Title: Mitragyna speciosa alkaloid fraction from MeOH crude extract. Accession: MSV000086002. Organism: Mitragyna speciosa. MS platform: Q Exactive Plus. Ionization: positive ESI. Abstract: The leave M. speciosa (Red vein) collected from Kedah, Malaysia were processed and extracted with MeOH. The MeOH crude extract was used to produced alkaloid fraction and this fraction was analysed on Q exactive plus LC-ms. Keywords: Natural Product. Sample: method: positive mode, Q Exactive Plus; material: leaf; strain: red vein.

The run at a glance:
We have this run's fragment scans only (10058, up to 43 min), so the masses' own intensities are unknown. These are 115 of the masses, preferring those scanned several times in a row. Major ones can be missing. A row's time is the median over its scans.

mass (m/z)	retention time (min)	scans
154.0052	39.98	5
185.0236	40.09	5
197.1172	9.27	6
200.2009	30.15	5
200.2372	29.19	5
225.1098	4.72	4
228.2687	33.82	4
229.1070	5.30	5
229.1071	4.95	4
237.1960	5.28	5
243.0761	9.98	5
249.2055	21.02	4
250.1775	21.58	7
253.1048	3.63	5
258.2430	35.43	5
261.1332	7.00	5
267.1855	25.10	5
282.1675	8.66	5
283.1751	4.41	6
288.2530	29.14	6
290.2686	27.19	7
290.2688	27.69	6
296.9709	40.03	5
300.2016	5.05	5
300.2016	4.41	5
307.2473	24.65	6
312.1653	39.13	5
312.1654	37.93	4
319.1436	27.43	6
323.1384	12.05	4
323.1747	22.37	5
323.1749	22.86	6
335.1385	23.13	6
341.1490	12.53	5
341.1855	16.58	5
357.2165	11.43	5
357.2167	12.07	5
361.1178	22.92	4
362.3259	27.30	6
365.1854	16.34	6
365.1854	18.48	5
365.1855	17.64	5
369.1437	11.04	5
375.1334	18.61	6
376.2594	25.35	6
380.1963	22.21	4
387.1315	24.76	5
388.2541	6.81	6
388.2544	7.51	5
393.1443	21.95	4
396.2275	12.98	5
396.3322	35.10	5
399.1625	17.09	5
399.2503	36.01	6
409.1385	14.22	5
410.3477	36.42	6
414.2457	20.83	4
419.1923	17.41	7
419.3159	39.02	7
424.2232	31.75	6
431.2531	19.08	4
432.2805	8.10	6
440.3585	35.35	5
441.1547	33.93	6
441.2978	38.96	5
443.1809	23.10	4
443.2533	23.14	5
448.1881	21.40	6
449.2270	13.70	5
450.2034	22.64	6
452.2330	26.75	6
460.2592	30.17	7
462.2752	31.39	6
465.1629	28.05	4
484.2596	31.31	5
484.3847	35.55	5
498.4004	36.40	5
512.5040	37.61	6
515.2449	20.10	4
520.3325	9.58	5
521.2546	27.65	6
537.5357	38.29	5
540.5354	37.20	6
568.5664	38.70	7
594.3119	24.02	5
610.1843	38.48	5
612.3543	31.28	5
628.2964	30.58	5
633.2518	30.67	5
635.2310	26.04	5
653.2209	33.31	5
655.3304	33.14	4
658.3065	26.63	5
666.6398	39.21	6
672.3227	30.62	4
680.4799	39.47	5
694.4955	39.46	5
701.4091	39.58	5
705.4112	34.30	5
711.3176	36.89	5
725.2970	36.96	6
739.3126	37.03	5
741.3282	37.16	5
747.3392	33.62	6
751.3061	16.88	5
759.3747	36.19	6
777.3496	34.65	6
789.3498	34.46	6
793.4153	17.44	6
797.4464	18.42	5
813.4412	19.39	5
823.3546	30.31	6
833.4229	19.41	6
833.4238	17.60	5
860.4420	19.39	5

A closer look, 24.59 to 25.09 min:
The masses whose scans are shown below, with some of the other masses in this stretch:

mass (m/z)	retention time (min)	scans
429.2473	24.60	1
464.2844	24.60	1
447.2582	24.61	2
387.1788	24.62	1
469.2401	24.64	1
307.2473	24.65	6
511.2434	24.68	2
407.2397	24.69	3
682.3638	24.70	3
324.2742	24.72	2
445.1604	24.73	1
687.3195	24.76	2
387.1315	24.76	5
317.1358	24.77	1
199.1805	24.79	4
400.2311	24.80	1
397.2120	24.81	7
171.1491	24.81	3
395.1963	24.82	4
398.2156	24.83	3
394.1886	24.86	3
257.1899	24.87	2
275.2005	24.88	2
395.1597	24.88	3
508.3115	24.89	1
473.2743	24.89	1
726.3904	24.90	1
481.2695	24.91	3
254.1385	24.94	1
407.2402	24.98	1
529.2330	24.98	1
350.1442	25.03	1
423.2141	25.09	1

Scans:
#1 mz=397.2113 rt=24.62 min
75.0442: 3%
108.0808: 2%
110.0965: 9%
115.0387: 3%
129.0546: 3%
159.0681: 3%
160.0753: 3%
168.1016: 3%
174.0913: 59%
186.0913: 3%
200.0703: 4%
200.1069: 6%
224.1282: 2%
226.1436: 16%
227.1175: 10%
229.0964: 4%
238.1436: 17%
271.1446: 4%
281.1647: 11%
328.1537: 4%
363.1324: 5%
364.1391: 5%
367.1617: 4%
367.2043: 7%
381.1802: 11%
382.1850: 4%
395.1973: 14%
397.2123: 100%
Likely formula C23H28N2O4 ([M+H]+, ion C23H29N2O4+). Estimated probability 0.94.
Candidates for C23H28N2O4 [M+H]+, with the chance of each:
Paynantheine, C=CC1CN2CCc3c([nH]c4cccc(OC)c34)C2CC1C(=COC)C(=O)OC: 0.46
something else: 0.54
Annotated peaks:
75.0442 C3H7O2+
110.0965 C7H12N+
115.0387 C5H7O3+
129.0546 C6H9O3+
160.0753 C10H10NO+
168.1016 C9H14NO2+
174.0913 C11H12NO+
186.0913 C12H12NO+
200.0703 C12H10NO2+
200.1069 C13H14NO+
224.1282 C12H18NO3+
226.1436 C12H20NO3+
227.1175 C14H15N2O+
229.0964 C13H13N2O2+
238.1436 C13H20NO3+
271.1446 C16H19N2O2+
281.1647 C18H21N2O+
328.1537 C19H22NO4+
381.1802 C22H25N2O4+
397.2123 precursor

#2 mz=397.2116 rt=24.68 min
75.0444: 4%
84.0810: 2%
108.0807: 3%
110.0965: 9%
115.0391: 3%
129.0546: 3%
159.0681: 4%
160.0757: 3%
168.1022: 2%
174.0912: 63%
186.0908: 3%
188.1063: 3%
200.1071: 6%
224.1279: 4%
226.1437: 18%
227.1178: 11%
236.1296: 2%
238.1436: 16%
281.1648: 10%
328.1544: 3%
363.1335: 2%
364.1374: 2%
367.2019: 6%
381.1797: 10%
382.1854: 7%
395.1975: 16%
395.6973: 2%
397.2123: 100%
Likely formula C23H28N2O4 ([M+H]+, ion C23H29N2O4+). Estimated probability 0.96.
Candidates for C23H28N2O4 [M+H]+, with the chance of each:
Paynantheine, C=CC1CN2CCc3c([nH]c4cccc(OC)c34)C2CC1C(=COC)C(=O)OC: 0.46
something else: 0.54
Annotated peaks:
75.0444 C3H7O2+
108.0807 C7H10N+
110.0965 C7H12N+
115.0391 C5H7O3+
129.0546 C6H9O3+
160.0757 C10H10NO+
174.0912 C11H12NO+
186.0908 C12H12NO+
188.1063 C12H14NO+
200.1071 C13H14NO+
224.1279 C12H18NO3+
226.1437 C12H20NO3+
227.1178 C14H15N2O+
238.1436 C13H20NO3+
281.1648 C18H21N2O+
328.1544 C19H22NO4+
367.2019 C22H27N2O3+
381.1797 C22H25N2O4+
397.2123 precursor

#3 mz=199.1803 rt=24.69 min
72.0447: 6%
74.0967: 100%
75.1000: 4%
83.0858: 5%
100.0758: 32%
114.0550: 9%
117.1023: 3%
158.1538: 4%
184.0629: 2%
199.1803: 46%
Likely formula C11H22N2O ([M+H]+, ion C11H23N2O+). Estimated probability 0.94.
Candidates for C11H22N2O [M+H]+, with the chance of each:
3-cyclohexyl-1,1-diethylurea, CCN(CC)C(=O)NC1CCCCC1: 0.20
something else: 0.80
Annotated peaks:
72.0447 C3H6NO+
74.0967 C4H12N+
83.0858 C6H11+
100.0758 C5H10NO+
158.1538 C9H20NO+
199.1803 precursor

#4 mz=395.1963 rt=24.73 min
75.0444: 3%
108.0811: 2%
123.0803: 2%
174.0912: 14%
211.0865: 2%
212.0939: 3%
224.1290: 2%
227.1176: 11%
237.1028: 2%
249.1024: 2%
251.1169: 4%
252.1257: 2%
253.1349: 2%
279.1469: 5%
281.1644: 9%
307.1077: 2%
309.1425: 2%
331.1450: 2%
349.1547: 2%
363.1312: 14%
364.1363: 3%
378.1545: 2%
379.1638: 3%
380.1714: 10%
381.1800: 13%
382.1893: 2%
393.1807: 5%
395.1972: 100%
Likely formula C23H26N2O4 ([M+H]+, ion C23H27N2O4+). Estimated probability 0.85.
Annotated peaks:
75.0444 C3H7O2+
108.0811 C7H10N+
123.0803 C8H11O+
174.0912 C11H12NO+
211.0865 C13H11N2O+
212.0939 C13H12N2O+•
224.1290 C12H18NO3+
227.1176 C14H15N2O+
237.1028 C15H13N2O+
249.1024 C16H13N2O+
251.1169 C16H15N2O+
252.1257 C16H16N2O+•
253.1349 C16H17N2O+
279.1469 C15H21NO4+•
281.1644 C18H21N2O+
307.1077 C18H15N2O3+
331.1450 C21H19N2O2+
349.1547 C21H21N2O3+
379.1638 C22H23N2O4+
380.1714 C22H24N2O4+•
381.1800 C22H25N2O4+
382.1893 C22H26N2O4+•
395.1972 precursor

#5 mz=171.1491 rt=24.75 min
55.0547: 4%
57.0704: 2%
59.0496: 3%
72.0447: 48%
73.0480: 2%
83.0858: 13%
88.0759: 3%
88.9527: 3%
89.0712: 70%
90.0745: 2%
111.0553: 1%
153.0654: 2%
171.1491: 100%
Likely formula C9H18N2O ([M+H]+, ion C9H19N2O+). Estimated probability 0.89.
Candidates for C9H18N2O [M+H]+, with the chance of each:
3-Cyclohexyl-1,1-dimethylurea, CN(C)C(=O)NC1CCCCC1: 0.14
something else: 0.86
Annotated peaks:
55.0547 C4H7+
72.0447 C3H6NO+
83.0858 C6H11+
89.0712 C3H9N2O+
171.1491 precursor

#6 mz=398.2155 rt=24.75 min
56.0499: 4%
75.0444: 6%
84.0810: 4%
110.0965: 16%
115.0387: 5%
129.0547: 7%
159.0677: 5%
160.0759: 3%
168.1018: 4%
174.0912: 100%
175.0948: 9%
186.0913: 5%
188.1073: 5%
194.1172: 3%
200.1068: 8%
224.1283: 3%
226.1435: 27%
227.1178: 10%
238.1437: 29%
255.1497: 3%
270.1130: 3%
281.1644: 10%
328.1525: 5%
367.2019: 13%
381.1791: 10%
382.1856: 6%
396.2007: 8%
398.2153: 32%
Likely formula C23H28N2O4 ([M+H]+, ion C23H29N2O4+). The selected precursor is its M+1 isotope peak. Estimated probability 0.88.

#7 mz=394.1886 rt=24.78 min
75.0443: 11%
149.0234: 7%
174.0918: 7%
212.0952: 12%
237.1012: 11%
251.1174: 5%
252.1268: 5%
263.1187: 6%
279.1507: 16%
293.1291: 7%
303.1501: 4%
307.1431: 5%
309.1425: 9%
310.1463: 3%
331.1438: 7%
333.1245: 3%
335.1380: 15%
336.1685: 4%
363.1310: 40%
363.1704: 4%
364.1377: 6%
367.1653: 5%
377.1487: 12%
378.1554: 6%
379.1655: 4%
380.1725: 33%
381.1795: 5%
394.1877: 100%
Small ions: 75.0443 C3H7O2+. No formula scored well. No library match.

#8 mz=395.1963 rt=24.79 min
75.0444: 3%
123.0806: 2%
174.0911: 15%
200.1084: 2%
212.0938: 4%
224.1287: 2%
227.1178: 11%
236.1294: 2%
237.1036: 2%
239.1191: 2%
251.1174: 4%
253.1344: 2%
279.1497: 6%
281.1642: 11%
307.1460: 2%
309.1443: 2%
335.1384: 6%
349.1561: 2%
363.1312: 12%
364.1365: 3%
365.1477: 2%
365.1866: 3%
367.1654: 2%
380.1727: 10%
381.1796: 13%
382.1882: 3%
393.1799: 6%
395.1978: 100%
Likely formula C23H26N2O4 ([M+H]+, ion C23H27N2O4+). Estimated probability 0.86.
Annotated peaks:
75.0444 C3H7O2+
123.0806 C8H11O+
174.0911 C11H12NO+
212.0938 C13H12N2O+•
224.1287 C12H18NO3+
227.1178 C14H15N2O+
236.1294 C13H18NO3+
237.1036 C15H13N2O+
239.1191 C15H15N2O+
251.1174 C16H15N2O+
253.1344 C16H17N2O+
279.1497 C18H19N2O+
281.1642 C18H21N2O+
307.1460 C19H19N2O2+
335.1384 C20H19N2O3+
349.1561 C21H21N2O3+
365.1477 C21H21N2O4+
365.1866 C22H25N2O3+
367.1654 C21H23N2O4+
380.1727 C22H24N2O4+•
381.1796 C22H25N2O4+
382.1882 C22H26N2O4+•
395.1978 precursor

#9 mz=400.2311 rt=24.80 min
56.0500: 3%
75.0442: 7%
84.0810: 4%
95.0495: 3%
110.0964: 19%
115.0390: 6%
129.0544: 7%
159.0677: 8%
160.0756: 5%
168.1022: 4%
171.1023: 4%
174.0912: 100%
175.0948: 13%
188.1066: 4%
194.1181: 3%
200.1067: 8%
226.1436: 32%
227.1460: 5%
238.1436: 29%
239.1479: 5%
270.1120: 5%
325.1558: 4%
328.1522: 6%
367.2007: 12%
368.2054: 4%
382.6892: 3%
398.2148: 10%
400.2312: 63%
[M+H]+ of C23H30N2O4, probably Mitragynine, CCC1CN2CCc3c([nH]c4cccc(OC)c34)C2CC1C(=COC)C(=O)OC. The selected precursor is its M+1 isotope peak. Estimated probability 0.83.

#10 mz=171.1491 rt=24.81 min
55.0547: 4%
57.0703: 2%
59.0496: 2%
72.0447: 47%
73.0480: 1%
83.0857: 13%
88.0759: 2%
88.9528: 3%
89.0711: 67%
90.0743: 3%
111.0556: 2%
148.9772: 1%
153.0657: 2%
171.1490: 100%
Likely formula C9H18N2O ([M+H]+, ion C9H19N2O+). Estimated probability 0.89.
Candidates for C9H18N2O [M+H]+, with the chance of each:
3-Cyclohexyl-1,1-dimethylurea, CN(C)C(=O)NC1CCCCC1: 0.14
something else: 0.86
Annotated peaks:
55.0547 C4H7+
72.0447 C3H6NO+
83.0857 C6H11+
89.0711 C3H9N2O+
171.1490 precursor

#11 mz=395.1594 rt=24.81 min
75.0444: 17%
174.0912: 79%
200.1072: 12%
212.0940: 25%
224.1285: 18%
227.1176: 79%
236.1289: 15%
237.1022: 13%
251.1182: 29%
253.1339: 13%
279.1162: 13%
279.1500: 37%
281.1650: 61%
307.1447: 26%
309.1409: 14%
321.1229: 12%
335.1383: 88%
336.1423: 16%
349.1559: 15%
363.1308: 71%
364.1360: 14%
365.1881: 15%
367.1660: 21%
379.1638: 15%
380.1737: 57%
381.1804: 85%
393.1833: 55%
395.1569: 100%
Likely formula C22H22N2O5 ([M+H]+, ion C22H23N2O5+). Estimated probability 0.81.
Annotated peaks:
75.0444 C3H7O2+
174.0912 C11H12NO+
200.1072 C13H14NO+
212.0940 C13H12N2O+•
224.1285 C12H18NO3+
227.1176 C14H15N2O+
236.1289 C13H18NO3+
237.1022 C15H13N2O+
251.1182 C16H15N2O+
253.1339 C16H17N2O+
279.1500 C18H19N2O+
281.1650 C18H21N2O+
307.1447 C19H19N2O2+
321.1229 C19H17N2O3+
335.1383 C20H19N2O3+
349.1559 C21H21N2O3+
367.1660 C21H23N2O4+
395.1569 precursor

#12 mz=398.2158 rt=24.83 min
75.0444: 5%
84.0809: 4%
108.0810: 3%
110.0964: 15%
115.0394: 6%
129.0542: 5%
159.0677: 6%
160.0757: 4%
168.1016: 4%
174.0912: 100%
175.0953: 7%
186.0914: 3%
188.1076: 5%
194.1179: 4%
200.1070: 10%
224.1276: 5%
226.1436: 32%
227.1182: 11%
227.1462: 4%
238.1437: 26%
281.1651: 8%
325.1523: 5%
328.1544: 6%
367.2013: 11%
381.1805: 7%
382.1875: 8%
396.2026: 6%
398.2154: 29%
Likely formula C23H28N2O4 ([M+H]+, ion C23H29N2O4+). The selected precursor is its M+1 isotope peak. Estimated probability 0.83.

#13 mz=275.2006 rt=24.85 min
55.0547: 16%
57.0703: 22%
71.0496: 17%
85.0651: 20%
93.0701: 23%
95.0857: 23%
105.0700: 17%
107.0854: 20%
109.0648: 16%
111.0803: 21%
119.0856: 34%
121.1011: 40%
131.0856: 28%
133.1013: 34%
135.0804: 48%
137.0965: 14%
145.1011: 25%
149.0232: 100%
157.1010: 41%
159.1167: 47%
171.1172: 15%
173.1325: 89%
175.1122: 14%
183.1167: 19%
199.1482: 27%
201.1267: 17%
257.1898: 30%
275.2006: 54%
Composition C18H27O2+; not identified further. Estimated probability 1.00.
Annotated peaks:
55.0547 C4H7+
57.0703 C4H9+
71.0496 C4H7O+
85.0651 C5H9O+
93.0701 C7H9+
95.0857 C7H11+
105.0700 C8H9+
107.0854 C8H11+
109.0648 C7H9O+
111.0803 C7H11O+
119.0856 C9H11+
121.1011 C9H13+
131.0856 C10H11+
133.1013 C10H13+
135.0804 C9H11O+
137.0965 C9H13O+
145.1011 C11H13+
157.1010 C12H13+
159.1167 C12H15+
171.1172 C13H15+
173.1325 C13H17+
175.1122 C12H15O+
199.1482 C15H19+
201.1267 C14H17O+
257.1898 C18H25O+
275.2006 precursor

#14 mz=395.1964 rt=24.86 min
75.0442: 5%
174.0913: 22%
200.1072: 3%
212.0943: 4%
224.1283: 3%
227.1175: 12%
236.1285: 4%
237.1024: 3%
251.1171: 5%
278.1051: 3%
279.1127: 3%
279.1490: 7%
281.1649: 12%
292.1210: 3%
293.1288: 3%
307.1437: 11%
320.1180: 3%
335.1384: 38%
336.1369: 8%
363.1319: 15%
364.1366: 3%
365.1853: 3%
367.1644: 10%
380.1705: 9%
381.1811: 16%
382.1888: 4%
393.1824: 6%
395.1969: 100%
Likely formula C23H26N2O4 ([M+H]+, ion C23H27N2O4+). Estimated probability 0.83.
Annotated peaks:
75.0442 C3H7O2+
174.0913 C11H12NO+
200.1072 C13H14NO+
224.1283 C12H18NO3+
227.1175 C14H15N2O+
236.1285 C13H18NO3+
237.1024 C15H13N2O+
251.1171 C16H15N2O+
279.1127 C17H15N2O2+
279.1490 C18H19N2O+
281.1649 C18H21N2O+
293.1288 C18H17N2O2+
307.1437 C19H19N2O2+
335.1384 C20H19N2O3+
336.1369 C21H20O4+•
365.1853 C22H25N2O3+
367.1644 C21H23N2O4+
381.1811 C22H25N2O4+
382.1888 C22H26N2O4+•
395.1969 precursor

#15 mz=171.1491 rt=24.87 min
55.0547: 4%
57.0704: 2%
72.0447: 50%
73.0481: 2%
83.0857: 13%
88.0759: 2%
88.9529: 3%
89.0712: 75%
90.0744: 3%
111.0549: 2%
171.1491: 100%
Likely formula C9H18N2O ([M+H]+, ion C9H19N2O+). Estimated probability 0.89.
Candidates for C9H18N2O [M+H]+, with the chance of each:
3-Cyclohexyl-1,1-dimethylurea, CN(C)C(=O)NC1CCCCC1: 0.14
something else: 0.86
Annotated peaks:
55.0547 C4H7+
72.0447 C3H6NO+
83.0857 C6H11+
89.0712 C3H9N2O+
171.1491 precursor

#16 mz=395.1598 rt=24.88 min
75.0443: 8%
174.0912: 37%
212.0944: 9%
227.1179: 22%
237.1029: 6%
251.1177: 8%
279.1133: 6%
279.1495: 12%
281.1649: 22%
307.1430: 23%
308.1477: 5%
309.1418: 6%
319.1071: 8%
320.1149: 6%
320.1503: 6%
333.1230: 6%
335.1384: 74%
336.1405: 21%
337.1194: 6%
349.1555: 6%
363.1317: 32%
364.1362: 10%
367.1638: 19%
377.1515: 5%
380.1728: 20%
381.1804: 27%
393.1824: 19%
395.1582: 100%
Best ion formula, uncertain: C20H24N2NaO5+. Estimated probability 0.52.
Annotated peaks:
75.0443 C3H7O2+
174.0912 C11H12NO+
212.0944 C13H12N2O+•
227.1179 C14H15N2O+
237.1029 C15H13N2O+
251.1177 C16H15N2O+
279.1133 C17H15N2O2+
279.1495 C18H19N2O+
281.1649 C18H21N2O+
320.1503 C17H22NO5+
363.1317 C19H20N2NaO4+
367.1638 C19H24N2NaO4+
395.1582 precursor

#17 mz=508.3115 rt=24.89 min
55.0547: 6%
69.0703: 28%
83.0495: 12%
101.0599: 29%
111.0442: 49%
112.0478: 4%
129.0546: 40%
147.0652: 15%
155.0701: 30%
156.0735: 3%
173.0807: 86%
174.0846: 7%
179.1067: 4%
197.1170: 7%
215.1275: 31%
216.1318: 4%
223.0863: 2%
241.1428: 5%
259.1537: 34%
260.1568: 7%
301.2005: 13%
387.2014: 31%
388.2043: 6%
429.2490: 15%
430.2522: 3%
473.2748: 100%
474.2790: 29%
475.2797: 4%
Best ion formula, uncertain: C24H46NO10+. Estimated probability 0.54.
Annotated peaks:
55.0547 C4H7+
69.0703 C5H9+
83.0495 C5H7O+
101.0599 C5H9O2+
111.0442 C6H7O2+
129.0546 C6H9O3+
147.0652 C6H11O4+
155.0701 C8H11O3+
173.0807 C8H13O4+
197.1170 C11H17O3+
215.1275 C11H19O4+
241.1428 C13H21O4+
259.1537 C13H23O5+
301.2005 C16H29O5+
429.2490 C22H37O8+
473.2748 C24H41O9+

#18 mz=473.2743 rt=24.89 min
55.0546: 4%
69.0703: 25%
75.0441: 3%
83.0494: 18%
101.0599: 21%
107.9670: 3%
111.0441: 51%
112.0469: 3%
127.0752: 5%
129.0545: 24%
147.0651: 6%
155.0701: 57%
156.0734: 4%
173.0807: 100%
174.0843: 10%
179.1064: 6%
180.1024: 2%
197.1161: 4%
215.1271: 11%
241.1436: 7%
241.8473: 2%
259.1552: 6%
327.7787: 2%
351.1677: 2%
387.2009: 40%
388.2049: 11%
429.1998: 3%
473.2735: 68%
Candidate ion formulas, none certain: C24H41O9+, score 0.65. Under C24H41O9+: assigned product ions: 387.2009 C19H31O8+, 259.1552 C13H23O5+, 241.1436 C13H21O4+, 215.1271 C11H19O4+, 179.1064 C11H15O2+, 173.0807 C8H13O4+, 155.0701 C8H11O3+, 147.0651 C6H11O4+, 129.0545 C6H9O3+, 127.0752 C7H11O2+, 111.0441 C6H7O2+, 101.0599 C5H9O2+, 83.0494 C5H7O+, 69.0703 C5H9+, 55.0546 C4H7+. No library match.

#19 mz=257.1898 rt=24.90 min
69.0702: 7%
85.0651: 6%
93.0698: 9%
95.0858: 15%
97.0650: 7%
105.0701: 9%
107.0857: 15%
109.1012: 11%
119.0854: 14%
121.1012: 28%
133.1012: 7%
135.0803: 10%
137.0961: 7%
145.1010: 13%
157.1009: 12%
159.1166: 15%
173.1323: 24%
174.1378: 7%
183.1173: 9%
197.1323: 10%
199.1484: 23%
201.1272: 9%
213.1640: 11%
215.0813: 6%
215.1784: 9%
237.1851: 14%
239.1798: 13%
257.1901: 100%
Composition C18H25O+; not identified further. Estimated probability 1.00. Class: Prenol lipids.
Annotated peaks:
69.0702 C5H9+
85.0651 C5H9O+
93.0698 C7H9+
95.0858 C7H11+
97.0650 C6H9O+
105.0701 C8H9+
107.0857 C8H11+
109.1012 C8H13+
119.0854 C9H11+
121.1012 C9H13+
133.1012 C10H13+
135.0803 C9H11O+
137.0961 C9H13O+
145.1010 C11H13+
157.1009 C12H13+
159.1166 C12H15+
173.1323 C13H17+
183.1173 C14H15+
197.1323 C15H17+
199.1484 C15H19+
201.1272 C14H17O+
213.1640 C16H21+
215.1784 C16H23+
239.1798 C18H23+
257.1901 precursor

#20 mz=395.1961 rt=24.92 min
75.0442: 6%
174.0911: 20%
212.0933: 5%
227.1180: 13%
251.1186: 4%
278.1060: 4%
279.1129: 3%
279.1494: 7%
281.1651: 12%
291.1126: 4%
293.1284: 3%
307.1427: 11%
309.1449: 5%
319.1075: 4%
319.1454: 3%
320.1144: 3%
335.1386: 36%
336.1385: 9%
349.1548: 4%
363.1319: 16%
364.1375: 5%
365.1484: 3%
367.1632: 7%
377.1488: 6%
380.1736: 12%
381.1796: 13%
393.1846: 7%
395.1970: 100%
Likely formula C23H26N2O4 ([M+H]+, ion C23H27N2O4+). Estimated probability 0.82.
Annotated peaks:
75.0442 C3H7O2+
174.0911 C11H12NO+
212.0933 C13H12N2O+•
227.1180 C14H15N2O+
251.1186 C16H15N2O+
278.1060 C17H14N2O2+•
279.1129 C17H15N2O2+
279.1494 C18H19N2O+
281.1651 C18H21N2O+
291.1126 C18H15N2O2+
293.1284 C18H17N2O2+
307.1427 C19H19N2O2+
319.1454 C20H19N2O2+
335.1386 C20H19N2O3+
349.1548 C21H21N2O3+
365.1484 C21H21N2O4+
380.1736 C22H24N2O4+•
381.1796 C22H25N2O4+
395.1970 precursor

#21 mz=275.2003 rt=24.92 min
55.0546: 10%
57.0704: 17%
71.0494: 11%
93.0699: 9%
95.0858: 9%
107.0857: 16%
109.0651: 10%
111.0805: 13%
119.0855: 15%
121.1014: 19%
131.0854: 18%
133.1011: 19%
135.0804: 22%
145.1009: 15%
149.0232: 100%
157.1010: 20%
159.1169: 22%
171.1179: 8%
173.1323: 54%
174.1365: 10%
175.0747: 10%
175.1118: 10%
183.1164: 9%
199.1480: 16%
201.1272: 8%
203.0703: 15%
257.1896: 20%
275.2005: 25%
Composition C18H27O2+; not identified further. Estimated probability 0.99.
Candidates for C18H26O2 [M+H]+, with the chance of each:
Apo-13-zeaxanthinone, CC(=O)C=CC=C(C)C=CC1=C(C)CC(O)CC1(C)C: 0.13
CC(=O)C=CC=C(C)C=CC12OC1(C)CCCC2(C)C: 0.09
CC(=O)C=CC=C(C)C=CC1=C(C)C(O)CCC1(C)C: 0.04
something else: 0.74
Annotated peaks:
55.0546 C4H7+
57.0704 C4H9+
71.0494 C4H7O+
93.0699 C7H9+
95.0858 C7H11+
107.0857 C8H11+
109.0651 C7H9O+
111.0805 C7H11O+
119.0855 C9H11+
121.1014 C9H13+
131.0854 C10H11+
133.1011 C10H13+
135.0804 C9H11O+
145.1009 C11H13+
157.1010 C12H13+
159.1169 C12H15+
171.1179 C13H15+
173.1323 C13H17+
175.0747 C11H11O2+
175.1118 C12H15O+
199.1480 C15H19+
201.1272 C14H17O+
257.1896 C18H25O+
275.2005 precursor

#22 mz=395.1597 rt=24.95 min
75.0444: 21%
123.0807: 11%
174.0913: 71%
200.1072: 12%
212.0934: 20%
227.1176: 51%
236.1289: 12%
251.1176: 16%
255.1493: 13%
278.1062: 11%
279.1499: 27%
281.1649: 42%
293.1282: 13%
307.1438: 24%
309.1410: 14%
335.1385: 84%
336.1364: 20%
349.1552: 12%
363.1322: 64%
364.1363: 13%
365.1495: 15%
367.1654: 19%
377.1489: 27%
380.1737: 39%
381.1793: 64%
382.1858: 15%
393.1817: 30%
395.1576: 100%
Best ion formula, uncertain: C20H24N2NaO5+. Estimated probability 0.52.
Annotated peaks:
75.0444 C3H7O2+
123.0807 C8H11O+
174.0913 C11H12NO+
200.1072 C13H14NO+
227.1176 C14H15N2O+
236.1289 C13H18NO3+
251.1176 C16H15N2O+
255.1493 C16H19N2O+
278.1062 C17H14N2O2+•
279.1499 C18H19N2O+
281.1649 C18H21N2O+
293.1282 C18H17N2O2+
363.1322 C19H20N2NaO4+
365.1495 C19H22N2NaO4+
377.1489 C20H22N2NaO4+
395.1576 precursor

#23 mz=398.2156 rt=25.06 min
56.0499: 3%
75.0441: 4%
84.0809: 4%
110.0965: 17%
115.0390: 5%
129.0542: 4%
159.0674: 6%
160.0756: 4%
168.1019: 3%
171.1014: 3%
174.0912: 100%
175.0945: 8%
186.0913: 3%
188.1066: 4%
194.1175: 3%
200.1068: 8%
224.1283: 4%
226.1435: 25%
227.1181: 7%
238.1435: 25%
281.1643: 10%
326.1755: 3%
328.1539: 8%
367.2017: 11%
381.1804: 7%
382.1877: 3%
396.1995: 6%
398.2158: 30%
Likely formula C23H28N2O4 ([M+H]+, ion C23H29N2O4+). The selected precursor is its M+1 isotope peak. Estimated probability 0.86.

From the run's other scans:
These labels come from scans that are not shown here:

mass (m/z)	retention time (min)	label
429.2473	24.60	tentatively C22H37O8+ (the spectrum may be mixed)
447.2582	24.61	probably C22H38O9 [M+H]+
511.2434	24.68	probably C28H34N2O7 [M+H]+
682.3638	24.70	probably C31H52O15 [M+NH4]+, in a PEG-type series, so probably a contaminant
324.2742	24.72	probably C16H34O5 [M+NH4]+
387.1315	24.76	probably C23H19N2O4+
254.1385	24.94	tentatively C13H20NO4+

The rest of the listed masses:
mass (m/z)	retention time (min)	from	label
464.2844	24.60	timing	probably [M+NH4]+ of the molecule that gives 447.2582 (C22H38O9)
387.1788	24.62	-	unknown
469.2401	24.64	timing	probably [M+Na]+ of the molecule that gives 447.2582 (C22H38O9)
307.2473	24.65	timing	probably [M+H]+ of the molecule that gives 324.2742 (C16H34O5)
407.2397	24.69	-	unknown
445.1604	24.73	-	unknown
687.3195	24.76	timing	probably [M+Na]+ of the molecule that gives 682.3638 (C31H52O15), in a PEG-type series, so probably a contaminant
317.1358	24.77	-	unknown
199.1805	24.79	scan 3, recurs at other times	probably C11H22N2O [M+H]+ (perhaps background, or a peak's tail)
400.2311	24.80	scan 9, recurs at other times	perhaps an isotope peak of C23H31N2O4+ (perhaps background, or a peak's tail)
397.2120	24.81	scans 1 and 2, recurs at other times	probably C23H28N2O4 [M+H]+ (perhaps background, or a peak's tail)
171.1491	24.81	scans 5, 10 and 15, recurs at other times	probably C9H18N2O [M+H]+ (perhaps background, or a peak's tail)
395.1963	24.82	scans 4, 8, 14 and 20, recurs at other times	probably C23H26N2O4 [M+H]+ (perhaps background, or a peak's tail)
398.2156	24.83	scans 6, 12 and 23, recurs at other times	perhaps an isotope peak of C23H29N2O4+ (perhaps background, or a peak's tail)
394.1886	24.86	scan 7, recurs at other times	unknown (perhaps background, or a peak's tail)
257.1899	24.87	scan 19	C18H25O+
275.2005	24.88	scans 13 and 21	C18H27O2+
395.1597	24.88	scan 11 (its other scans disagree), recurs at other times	probably C22H22N2O5 [M+H]+ (perhaps background, or a peak's tail)
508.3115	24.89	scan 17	tentatively C24H46NO10+
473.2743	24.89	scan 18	unknown
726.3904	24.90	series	likely a PEG-type polymer or detergent, in a series with steps of C2H4O
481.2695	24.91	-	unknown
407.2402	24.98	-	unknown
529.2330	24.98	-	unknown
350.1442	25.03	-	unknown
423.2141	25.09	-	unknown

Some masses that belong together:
- At 24.61 min, 3 masses probably come from one molecule, C22H38O9: 447.2582 [M+H]+, 469.2401 [M+Na]+ and 464.2844 [M+NH4]+.
- At 24.70 min, 2 masses probably come from one molecule, C31H52O15, in a PEG-type series, so probably a contaminant: 682.3638 [M+NH4]+ and 687.3195 [M+Na]+.
- At 24.72 min, 2 masses probably come from one molecule, C16H34O5: 324.2742 [M+NH4]+ and 307.2473 [M+H]+.